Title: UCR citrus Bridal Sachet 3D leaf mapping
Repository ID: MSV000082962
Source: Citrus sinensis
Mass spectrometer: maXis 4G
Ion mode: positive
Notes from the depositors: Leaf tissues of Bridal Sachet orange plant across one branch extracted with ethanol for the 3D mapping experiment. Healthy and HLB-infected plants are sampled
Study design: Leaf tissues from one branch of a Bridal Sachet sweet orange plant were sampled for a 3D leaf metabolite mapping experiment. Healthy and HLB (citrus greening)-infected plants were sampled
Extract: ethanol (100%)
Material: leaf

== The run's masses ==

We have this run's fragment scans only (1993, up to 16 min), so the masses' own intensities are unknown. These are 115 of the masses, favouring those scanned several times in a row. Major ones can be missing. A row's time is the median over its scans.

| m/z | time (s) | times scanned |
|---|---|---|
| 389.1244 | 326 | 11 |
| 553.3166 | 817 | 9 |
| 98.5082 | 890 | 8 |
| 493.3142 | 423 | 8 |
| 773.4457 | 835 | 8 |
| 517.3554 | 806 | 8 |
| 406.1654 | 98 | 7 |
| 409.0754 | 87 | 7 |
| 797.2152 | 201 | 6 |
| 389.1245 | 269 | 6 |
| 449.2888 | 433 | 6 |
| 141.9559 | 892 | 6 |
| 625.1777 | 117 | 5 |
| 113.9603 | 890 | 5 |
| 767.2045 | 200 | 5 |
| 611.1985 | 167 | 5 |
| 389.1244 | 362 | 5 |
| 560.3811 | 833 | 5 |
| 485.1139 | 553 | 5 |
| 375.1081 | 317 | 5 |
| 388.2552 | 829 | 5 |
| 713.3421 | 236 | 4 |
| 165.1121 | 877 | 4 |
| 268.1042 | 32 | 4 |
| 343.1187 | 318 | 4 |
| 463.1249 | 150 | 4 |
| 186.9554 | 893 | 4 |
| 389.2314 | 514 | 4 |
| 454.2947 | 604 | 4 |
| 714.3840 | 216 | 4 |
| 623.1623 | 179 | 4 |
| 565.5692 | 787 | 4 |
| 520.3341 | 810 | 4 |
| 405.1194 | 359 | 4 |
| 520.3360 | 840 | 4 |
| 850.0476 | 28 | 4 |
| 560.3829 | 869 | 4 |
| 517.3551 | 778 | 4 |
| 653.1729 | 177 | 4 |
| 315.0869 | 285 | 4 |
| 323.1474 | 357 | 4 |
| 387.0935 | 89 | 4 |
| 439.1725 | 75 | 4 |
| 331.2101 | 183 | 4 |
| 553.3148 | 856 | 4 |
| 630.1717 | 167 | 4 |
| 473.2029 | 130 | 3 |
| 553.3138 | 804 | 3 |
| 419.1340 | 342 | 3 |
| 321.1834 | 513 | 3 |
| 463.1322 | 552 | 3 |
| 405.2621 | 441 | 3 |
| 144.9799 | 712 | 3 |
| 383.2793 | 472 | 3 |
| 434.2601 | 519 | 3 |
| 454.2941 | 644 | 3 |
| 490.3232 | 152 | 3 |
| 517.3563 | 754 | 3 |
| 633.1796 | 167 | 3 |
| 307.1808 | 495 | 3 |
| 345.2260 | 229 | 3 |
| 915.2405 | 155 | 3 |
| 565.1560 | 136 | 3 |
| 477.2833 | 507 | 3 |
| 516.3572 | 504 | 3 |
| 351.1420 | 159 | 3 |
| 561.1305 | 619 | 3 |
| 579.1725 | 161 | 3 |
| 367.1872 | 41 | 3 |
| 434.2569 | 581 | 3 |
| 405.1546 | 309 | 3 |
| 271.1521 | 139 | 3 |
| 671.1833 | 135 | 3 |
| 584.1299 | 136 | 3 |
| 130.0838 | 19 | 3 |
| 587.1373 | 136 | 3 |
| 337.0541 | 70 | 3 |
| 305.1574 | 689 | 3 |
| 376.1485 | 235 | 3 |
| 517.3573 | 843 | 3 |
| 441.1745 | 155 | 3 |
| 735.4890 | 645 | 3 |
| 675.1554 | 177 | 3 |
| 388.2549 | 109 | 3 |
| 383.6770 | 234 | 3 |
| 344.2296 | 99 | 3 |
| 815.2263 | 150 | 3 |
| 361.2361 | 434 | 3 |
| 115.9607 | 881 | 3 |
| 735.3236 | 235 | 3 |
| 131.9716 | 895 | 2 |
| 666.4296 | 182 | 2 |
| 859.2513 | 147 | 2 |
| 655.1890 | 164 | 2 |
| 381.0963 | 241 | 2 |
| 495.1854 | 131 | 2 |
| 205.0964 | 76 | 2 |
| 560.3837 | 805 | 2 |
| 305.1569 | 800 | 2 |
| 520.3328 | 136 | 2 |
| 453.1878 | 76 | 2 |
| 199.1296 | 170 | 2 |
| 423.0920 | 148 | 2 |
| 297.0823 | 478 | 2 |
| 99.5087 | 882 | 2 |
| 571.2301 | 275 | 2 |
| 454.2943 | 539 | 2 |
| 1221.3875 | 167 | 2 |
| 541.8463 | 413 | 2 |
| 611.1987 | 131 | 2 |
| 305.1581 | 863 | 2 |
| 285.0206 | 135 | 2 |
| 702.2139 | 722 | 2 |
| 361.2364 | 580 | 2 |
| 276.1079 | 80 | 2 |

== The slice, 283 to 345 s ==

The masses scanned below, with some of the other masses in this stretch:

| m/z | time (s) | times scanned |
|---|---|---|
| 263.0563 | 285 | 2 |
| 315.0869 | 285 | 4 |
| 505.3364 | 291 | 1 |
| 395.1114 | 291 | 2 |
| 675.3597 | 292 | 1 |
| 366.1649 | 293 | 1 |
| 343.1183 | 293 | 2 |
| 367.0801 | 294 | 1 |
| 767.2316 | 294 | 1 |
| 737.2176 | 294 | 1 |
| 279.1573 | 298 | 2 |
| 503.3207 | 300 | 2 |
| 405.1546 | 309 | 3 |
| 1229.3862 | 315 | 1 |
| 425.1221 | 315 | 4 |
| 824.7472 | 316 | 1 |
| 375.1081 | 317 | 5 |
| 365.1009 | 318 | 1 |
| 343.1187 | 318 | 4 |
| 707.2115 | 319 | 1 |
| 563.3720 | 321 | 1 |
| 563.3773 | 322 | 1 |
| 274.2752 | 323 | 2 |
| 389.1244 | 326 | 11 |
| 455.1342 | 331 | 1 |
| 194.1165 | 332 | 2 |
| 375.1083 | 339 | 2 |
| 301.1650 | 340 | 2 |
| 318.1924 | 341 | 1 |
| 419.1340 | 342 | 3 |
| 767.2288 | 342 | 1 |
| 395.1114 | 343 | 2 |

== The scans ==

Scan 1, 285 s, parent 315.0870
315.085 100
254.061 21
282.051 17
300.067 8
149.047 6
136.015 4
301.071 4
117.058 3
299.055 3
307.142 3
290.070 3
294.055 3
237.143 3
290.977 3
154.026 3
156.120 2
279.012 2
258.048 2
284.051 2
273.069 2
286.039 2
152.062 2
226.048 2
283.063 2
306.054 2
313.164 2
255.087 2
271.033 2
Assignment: Ion C17H15O6+, likely [M+H]+ of C17H14O6; structure open.

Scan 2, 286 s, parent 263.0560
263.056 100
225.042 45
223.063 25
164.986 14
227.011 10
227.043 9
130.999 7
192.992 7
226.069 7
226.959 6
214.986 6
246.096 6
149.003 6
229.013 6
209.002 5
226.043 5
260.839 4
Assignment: Reads as siloxane background ion. A better scan would help confirm this. (p = 0.93)

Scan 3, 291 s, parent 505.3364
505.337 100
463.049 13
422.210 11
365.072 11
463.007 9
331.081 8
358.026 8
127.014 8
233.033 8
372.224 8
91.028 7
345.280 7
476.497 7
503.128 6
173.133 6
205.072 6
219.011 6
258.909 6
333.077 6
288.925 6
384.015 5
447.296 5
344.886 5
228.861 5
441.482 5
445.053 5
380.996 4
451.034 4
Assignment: Tentative composition C24H50NaO9+. Another ion of the same compound would help confirm this.

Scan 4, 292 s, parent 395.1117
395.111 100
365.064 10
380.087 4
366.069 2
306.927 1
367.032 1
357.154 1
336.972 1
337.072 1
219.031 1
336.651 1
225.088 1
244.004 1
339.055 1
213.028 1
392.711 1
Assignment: [M+Na]+ of C20H20O7; best candidate, uncertain: Tangeritin, COc1ccc(-c2cc(=O)c3c(OC)c(OC)c(OC)c(OC)c3o2)cc1. (p = 0.53). Likely class: Flavonoids.
Possible structures for C20H20O7 [M+Na]+ (probability): Tangeritin, COc1ccc(-c2cc(=O)c3c(OC)c(OC)c(OC)c(OC)c3o2)cc1 53%; 5,6,7,8-tetramethoxy-2-(2-methoxyphenyl)chromen-4-one, COc1ccccc1-c1cc(=O)c2c(OC)c(OC)c(OC)c(OC)c2o1 5%; Sinensetin, COc1ccc(-c2cc(=O)c3c(OC)c(OC)c(OC)cc3o2)cc1OC 4%; other 38%
Peak assignments: 395.111 precursor; 365.064 C18H14NaO7+; 225.088 C13H14NaO2+

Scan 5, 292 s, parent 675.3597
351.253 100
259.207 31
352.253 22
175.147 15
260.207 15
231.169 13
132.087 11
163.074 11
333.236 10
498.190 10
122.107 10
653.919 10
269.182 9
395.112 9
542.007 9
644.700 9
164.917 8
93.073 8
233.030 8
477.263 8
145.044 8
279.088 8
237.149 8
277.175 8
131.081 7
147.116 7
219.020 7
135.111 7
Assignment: Tentative composition C33H55O14+. A better scan would help confirm this. (p = 0.79).
Peak assignments: 477.263 C23H41O10+; 351.253 C21H35O4+; 279.088 C14H15O6+; 259.207 C18H27O+; 237.149 C14H21O3+; 233.030 C8H9O8+; 175.147 C13H19+; 163.074 C10H11O2+; 147.116 C11H15+

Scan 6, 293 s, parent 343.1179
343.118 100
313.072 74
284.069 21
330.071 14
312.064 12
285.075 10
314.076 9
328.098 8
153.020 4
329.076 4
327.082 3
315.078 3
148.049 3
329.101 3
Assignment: [M+H]+ of C19H18O6; probably 6-Demethoxytangeretin, COc1ccc(-c2cc(=O)c3c(OC)cc(OC)c(OC)c3o2)cc1 or a near isomer. (p = 0.85). Likely class: Flavonoids.
Possible structures for C19H18O6 [M+H]+ (probability): 6-Demethoxytangeretin, COc1ccc(-c2cc(=O)c3c(OC)cc(OC)c(OC)c3o2)cc1 23%; Scutellarein tetramethyl ether, COc1ccc(-c2cc(=O)c3c(OC)c(OC)c(OC)cc3o2)cc1 11%; COc1ccc(-c2coc3c(OC)c(OC)cc(OC)c3c2=O)cc1 4%; other 62%
Peak assignments: 343.118 precursor; 313.072 C17H13O6+

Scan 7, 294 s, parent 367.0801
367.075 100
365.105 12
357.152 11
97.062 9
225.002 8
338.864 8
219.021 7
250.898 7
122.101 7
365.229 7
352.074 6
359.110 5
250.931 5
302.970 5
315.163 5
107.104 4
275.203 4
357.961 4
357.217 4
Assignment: Tentative composition C18H16NaO7+. A better scan would help confirm this.

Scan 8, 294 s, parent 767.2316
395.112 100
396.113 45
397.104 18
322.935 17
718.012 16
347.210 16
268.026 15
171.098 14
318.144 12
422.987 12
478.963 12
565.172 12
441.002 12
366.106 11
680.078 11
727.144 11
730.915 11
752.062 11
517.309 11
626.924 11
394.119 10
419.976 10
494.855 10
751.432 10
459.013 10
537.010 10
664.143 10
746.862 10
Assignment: Comes out with scan 4, and the two masses fit one molecule, C20H20O7, as [M+Na]+ there and [2M+Na]+ here. The ion is then C40H40NaO14+.
Peak assignments: 565.172 C30H29O11+; 441.002 C18H10NaO12+; 171.098 C7H16NaO3+

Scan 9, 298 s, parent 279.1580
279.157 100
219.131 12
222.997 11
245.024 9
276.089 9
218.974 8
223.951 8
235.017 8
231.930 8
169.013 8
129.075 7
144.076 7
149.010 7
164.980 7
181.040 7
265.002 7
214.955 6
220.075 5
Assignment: Tentative composition C14H24NaO4+. Another ion of the same compound would help confirm this.

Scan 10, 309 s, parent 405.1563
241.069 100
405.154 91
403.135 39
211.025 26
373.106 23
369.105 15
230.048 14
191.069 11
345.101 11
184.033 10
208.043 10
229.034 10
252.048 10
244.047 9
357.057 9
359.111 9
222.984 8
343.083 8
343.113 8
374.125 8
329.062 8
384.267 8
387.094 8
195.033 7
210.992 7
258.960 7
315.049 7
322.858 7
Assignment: Ion C21H25O8+, likely [M+H]+ of C21H24O8; structure open. A better scan would help confirm this. (p = 0.89).
Possible structures for C21H24O8 [M+H]+ (probability): Citromitin, COc1ccc(C2CC(=O)c3c(OC)c(OC)c(OC)c(OC)c3O2)cc1OC 36%; COc1c(C)cc(C2CC(=O)c3c(OC)c(OC)c(OC)c(OC)c3O2)cc1O 6%; other 58%
Peak assignments: 405.154 precursor; 359.111 C19H19O7+; 343.113 C19H19O6+; 343.083 C18H15O7+; 241.069 C11H13O6+; 229.034 C9H9O7+; 211.025 C9H7O6+; 191.069 C11H11O3+

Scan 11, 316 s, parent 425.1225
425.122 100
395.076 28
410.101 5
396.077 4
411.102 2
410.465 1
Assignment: Ion C21H22NaO8+, likely [M+Na]+ of C21H22O8; structure open. (p = 0.80). Likely class: Flavonoids. A better scan would help confirm this.
Peak assignments: 425.122 precursor; 395.076 C19H16NaO8+

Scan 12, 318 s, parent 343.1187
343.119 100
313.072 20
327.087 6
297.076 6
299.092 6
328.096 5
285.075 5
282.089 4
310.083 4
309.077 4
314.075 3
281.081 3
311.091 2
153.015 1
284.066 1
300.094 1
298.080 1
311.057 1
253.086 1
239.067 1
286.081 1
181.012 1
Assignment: Scutellarein tetramethyl ether, C19H18O6, [M+H]+, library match (level 2). SMILES c12cc(OC)c(OC)c(OC)c1c(=O)cc(-c1ccc(OC)cc1)o2. Belongs to Phenylpropanoids and polyketides > Flavonoids.
Peak assignments: 343.119 precursor; 327.087 C18H15O6+; 313.072 C17H13O6+; 311.091 C18H15O5+; 309.077 C18H13O5+; 299.092 C17H15O5+; 297.076 C17H13O5+; 285.075 C16H13O5+; 281.081 C17H13O4+; 253.086 C16H13O3+; 181.012 C8H5O5+

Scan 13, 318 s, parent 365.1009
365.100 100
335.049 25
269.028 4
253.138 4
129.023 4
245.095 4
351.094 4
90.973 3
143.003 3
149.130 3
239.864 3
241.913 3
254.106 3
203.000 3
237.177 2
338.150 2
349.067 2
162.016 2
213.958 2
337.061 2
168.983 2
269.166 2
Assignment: Comes out with scan 12, and together they fit one molecule, C19H18O6, as [M+H]+ there and [M+Na]+ here. The ion is then C19H18NaO6+.

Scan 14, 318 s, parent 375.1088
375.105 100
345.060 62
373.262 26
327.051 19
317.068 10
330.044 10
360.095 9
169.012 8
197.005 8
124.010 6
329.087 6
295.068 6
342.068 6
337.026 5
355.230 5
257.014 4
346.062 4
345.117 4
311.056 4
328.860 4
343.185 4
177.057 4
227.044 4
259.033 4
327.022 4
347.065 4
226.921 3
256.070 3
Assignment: Ion C19H19O8+, likely [M+H]+ of C19H18O8; structure open. (p = 0.83). Likely class: Flavonoids.
Possible structures for C19H18O8 [M+H]+ (probability): 8,3'-Dihydroxy-5,6,7,4'-tetramethoxyflavone, COc1ccc(-c2cc(=O)c3c(OC)c(OC)c(OC)c(O)c3o2)cc1O 10%; 8-Methoxycirsilineol, COc1cc(-c2cc(=O)c3c(O)c(OC)c(OC)c(OC)c3o2)ccc1O 6%; other 84%
Peak assignments: 375.105 precursor; 345.060 C17H13O8+; 327.051 C17H11O7+; 311.056 C17H11O6+; 169.012 C7H5O5+

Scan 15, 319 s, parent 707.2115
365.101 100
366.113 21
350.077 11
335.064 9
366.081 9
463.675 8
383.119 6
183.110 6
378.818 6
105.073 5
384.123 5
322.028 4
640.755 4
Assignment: Comes out with scan 12, and together they fit one molecule, C19H18O6, as [M+H]+ there and [2M+Na]+ here. Going by this scan only: Tentatively 6-Demethoxytangeretin, COc1ccc(-c2cc(=O)c3c(OC)cc(OC)c(OC)c3o2)cc1 or a related isomer (C19H18O6, [2M+Na]+). Another ion of the same compound would help confirm this. (p = 0.54).
Peak assignments: 383.119 C14H23O12+; 335.064 C21H12NaO3+

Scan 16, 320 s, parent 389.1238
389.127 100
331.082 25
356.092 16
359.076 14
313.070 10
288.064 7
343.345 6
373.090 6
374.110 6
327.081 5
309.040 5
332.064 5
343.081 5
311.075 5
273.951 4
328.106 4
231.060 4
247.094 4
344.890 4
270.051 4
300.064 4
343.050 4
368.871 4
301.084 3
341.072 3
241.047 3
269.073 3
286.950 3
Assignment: Mass differences fit C2H6O to 343.081, C6H6 to 311.075.

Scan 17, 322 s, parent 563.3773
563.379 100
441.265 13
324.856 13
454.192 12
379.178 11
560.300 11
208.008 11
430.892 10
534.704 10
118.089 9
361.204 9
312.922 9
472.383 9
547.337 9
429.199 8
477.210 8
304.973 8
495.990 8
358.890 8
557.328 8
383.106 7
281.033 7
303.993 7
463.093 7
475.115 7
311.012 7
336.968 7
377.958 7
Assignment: Tentative composition C27H56NaO10+. Another ion of the same compound would help confirm this.

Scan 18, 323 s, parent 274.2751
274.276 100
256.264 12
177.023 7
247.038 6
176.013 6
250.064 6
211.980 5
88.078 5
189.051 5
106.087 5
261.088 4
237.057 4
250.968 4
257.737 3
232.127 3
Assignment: Mass differences fit H2O to 256.264. Low-mass fragments fit 106.087 C4H12NO2+.

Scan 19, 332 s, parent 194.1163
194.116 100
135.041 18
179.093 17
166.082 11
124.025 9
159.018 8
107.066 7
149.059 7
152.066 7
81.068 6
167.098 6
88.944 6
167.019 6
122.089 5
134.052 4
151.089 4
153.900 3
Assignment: The ion is C11H16NO2+. A better scan would help confirm this.

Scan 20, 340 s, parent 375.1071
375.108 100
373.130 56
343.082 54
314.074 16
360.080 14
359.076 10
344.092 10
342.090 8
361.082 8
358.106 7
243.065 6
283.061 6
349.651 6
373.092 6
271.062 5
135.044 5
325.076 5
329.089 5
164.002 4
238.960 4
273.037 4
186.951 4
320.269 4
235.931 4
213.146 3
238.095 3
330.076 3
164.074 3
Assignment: Ion C19H19O8+, likely [M+H]+ of C19H18O8; structure open. (p = 0.81).
Possible structures for C19H18O8 [M+H]+ (probability): Eupatoretin, COc1ccc(-c2oc3cc(OC)c(OC)c(OC)c3c(=O)c2O)cc1O 7%; 6,8-Di-C-methylmyricetin 3,4'-dimethyl ether, COc1c(O)cc(-c2oc3c(C)c(O)c(C)c(O)c3c(=O)c2OC)cc1O 4%; other 89%
Peak assignments: 375.108 precursor; 359.076 C18H15O8+; 343.082 C18H15O7+; 283.061 C16H11O5+; 273.037 C14H9O6+; 271.062 C15H11O5+; 243.065 C14H11O4+; 135.044 C8H7O2+

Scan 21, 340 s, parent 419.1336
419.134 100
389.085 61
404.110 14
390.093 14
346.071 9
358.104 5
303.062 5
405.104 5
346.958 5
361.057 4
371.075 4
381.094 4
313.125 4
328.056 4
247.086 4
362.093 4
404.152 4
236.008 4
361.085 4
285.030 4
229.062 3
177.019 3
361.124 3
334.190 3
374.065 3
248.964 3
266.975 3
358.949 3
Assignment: Ion C21H23O9+, likely [M+H]+ of C21H22O9; structure open. (p = 0.88). Likely class: Flavonoids.
Peak assignments: 419.134 precursor; 389.085 C19H17O9+; 371.075 C19H15O8+; 361.124 C19H21O7+; 361.057 C17H13O9+; 303.062 C19H11O4+; 229.062 C17H9O+; 177.019 C9H5O4+

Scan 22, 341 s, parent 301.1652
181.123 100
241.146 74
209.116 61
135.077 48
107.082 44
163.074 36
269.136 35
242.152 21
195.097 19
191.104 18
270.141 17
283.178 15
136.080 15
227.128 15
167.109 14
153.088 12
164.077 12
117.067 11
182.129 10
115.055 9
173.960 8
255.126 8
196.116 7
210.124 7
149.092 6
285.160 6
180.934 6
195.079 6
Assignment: The ion is C15H25O6+. Another ion of the same compound would help confirm this.

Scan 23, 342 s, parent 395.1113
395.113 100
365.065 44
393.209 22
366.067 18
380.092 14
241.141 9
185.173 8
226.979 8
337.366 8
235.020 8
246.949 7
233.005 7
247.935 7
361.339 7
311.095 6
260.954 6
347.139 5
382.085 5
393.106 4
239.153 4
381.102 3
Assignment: The ion is C20H20NaO7+. A better scan would help confirm this.

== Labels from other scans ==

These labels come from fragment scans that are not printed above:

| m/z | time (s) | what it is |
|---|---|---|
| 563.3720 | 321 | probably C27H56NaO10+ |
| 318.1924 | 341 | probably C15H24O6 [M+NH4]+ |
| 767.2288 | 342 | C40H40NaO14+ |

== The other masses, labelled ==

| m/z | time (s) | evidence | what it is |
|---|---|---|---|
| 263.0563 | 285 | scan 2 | probably a siloxane background ion |
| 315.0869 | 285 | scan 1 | probably C17H14O6 [M+H]+ |
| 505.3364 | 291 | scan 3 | tentatively C24H50NaO9+ |
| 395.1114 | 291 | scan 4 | tentatively Tangeritin, C20H20O7 [M+Na]+ |
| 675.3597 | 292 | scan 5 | tentatively C33H55O14+ |
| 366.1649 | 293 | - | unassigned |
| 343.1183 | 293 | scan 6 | likely 6-Demethoxytangeretin or an isomer, C19H18O6 [M+H]+ |
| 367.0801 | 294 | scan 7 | tentatively C18H16NaO7+ |
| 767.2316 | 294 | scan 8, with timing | probably [2M+Na]+ of the molecule that gives 395.1114 (tentatively Tangeritin) |
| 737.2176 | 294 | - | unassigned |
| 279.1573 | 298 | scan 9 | tentatively C14H24NaO4+ |
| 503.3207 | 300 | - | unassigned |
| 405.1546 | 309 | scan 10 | probably C21H24O8 [M+H]+ |
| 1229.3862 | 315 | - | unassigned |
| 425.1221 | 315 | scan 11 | probably C21H22O8 [M+Na]+ |
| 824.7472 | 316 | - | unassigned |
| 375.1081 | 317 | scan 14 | probably C19H18O8 [M+H]+ |
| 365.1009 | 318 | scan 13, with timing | probably [M+Na]+ of the molecule that gives 343.1187 (putatively Scutellarein tetramethyl ether) |
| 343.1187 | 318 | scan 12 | putatively Scutellarein tetramethyl ether, C19H18O6 [M+H]+ |
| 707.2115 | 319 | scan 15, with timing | tentatively 6-Demethoxytangeretin or an isomer, C19H18O6 [2M+Na]+, though it may just be [2M+Na]+ of the molecule that gives 343.1187 (putatively Scutellarein tetramethyl ether) |
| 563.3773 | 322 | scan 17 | tentatively C27H56NaO10+ |
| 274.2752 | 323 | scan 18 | unassigned |
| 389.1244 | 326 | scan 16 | unassigned |
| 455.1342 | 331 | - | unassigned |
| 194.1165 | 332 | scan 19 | probably C11H16NO2+ |
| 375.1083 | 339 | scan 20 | probably C19H18O8 [M+H]+ |
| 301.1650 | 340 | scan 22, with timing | probably [M+H]+ of the molecule that gives 318.1924 (C15H24O6) |
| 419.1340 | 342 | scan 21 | probably C21H22O9 [M+H]+ |
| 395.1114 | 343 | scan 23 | probably C20H20NaO7+ |

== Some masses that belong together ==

- At 291 s, 2 masses probably come from one molecule, tentatively Tangeritin (C20H20O7): 395.1114 [M+Na]+ and 767.2316 [2M+Na]+.
- At 318 s, 2 masses probably come from one molecule, putatively Scutellarein tetramethyl ether (C19H18O6): 343.1187 [M+H]+ and 365.1009 [M+Na]+.
- At 341 s, 2 masses probably come from one molecule, C15H24O6: 318.1924 [M+NH4]+ and 301.1650 [M+H]+.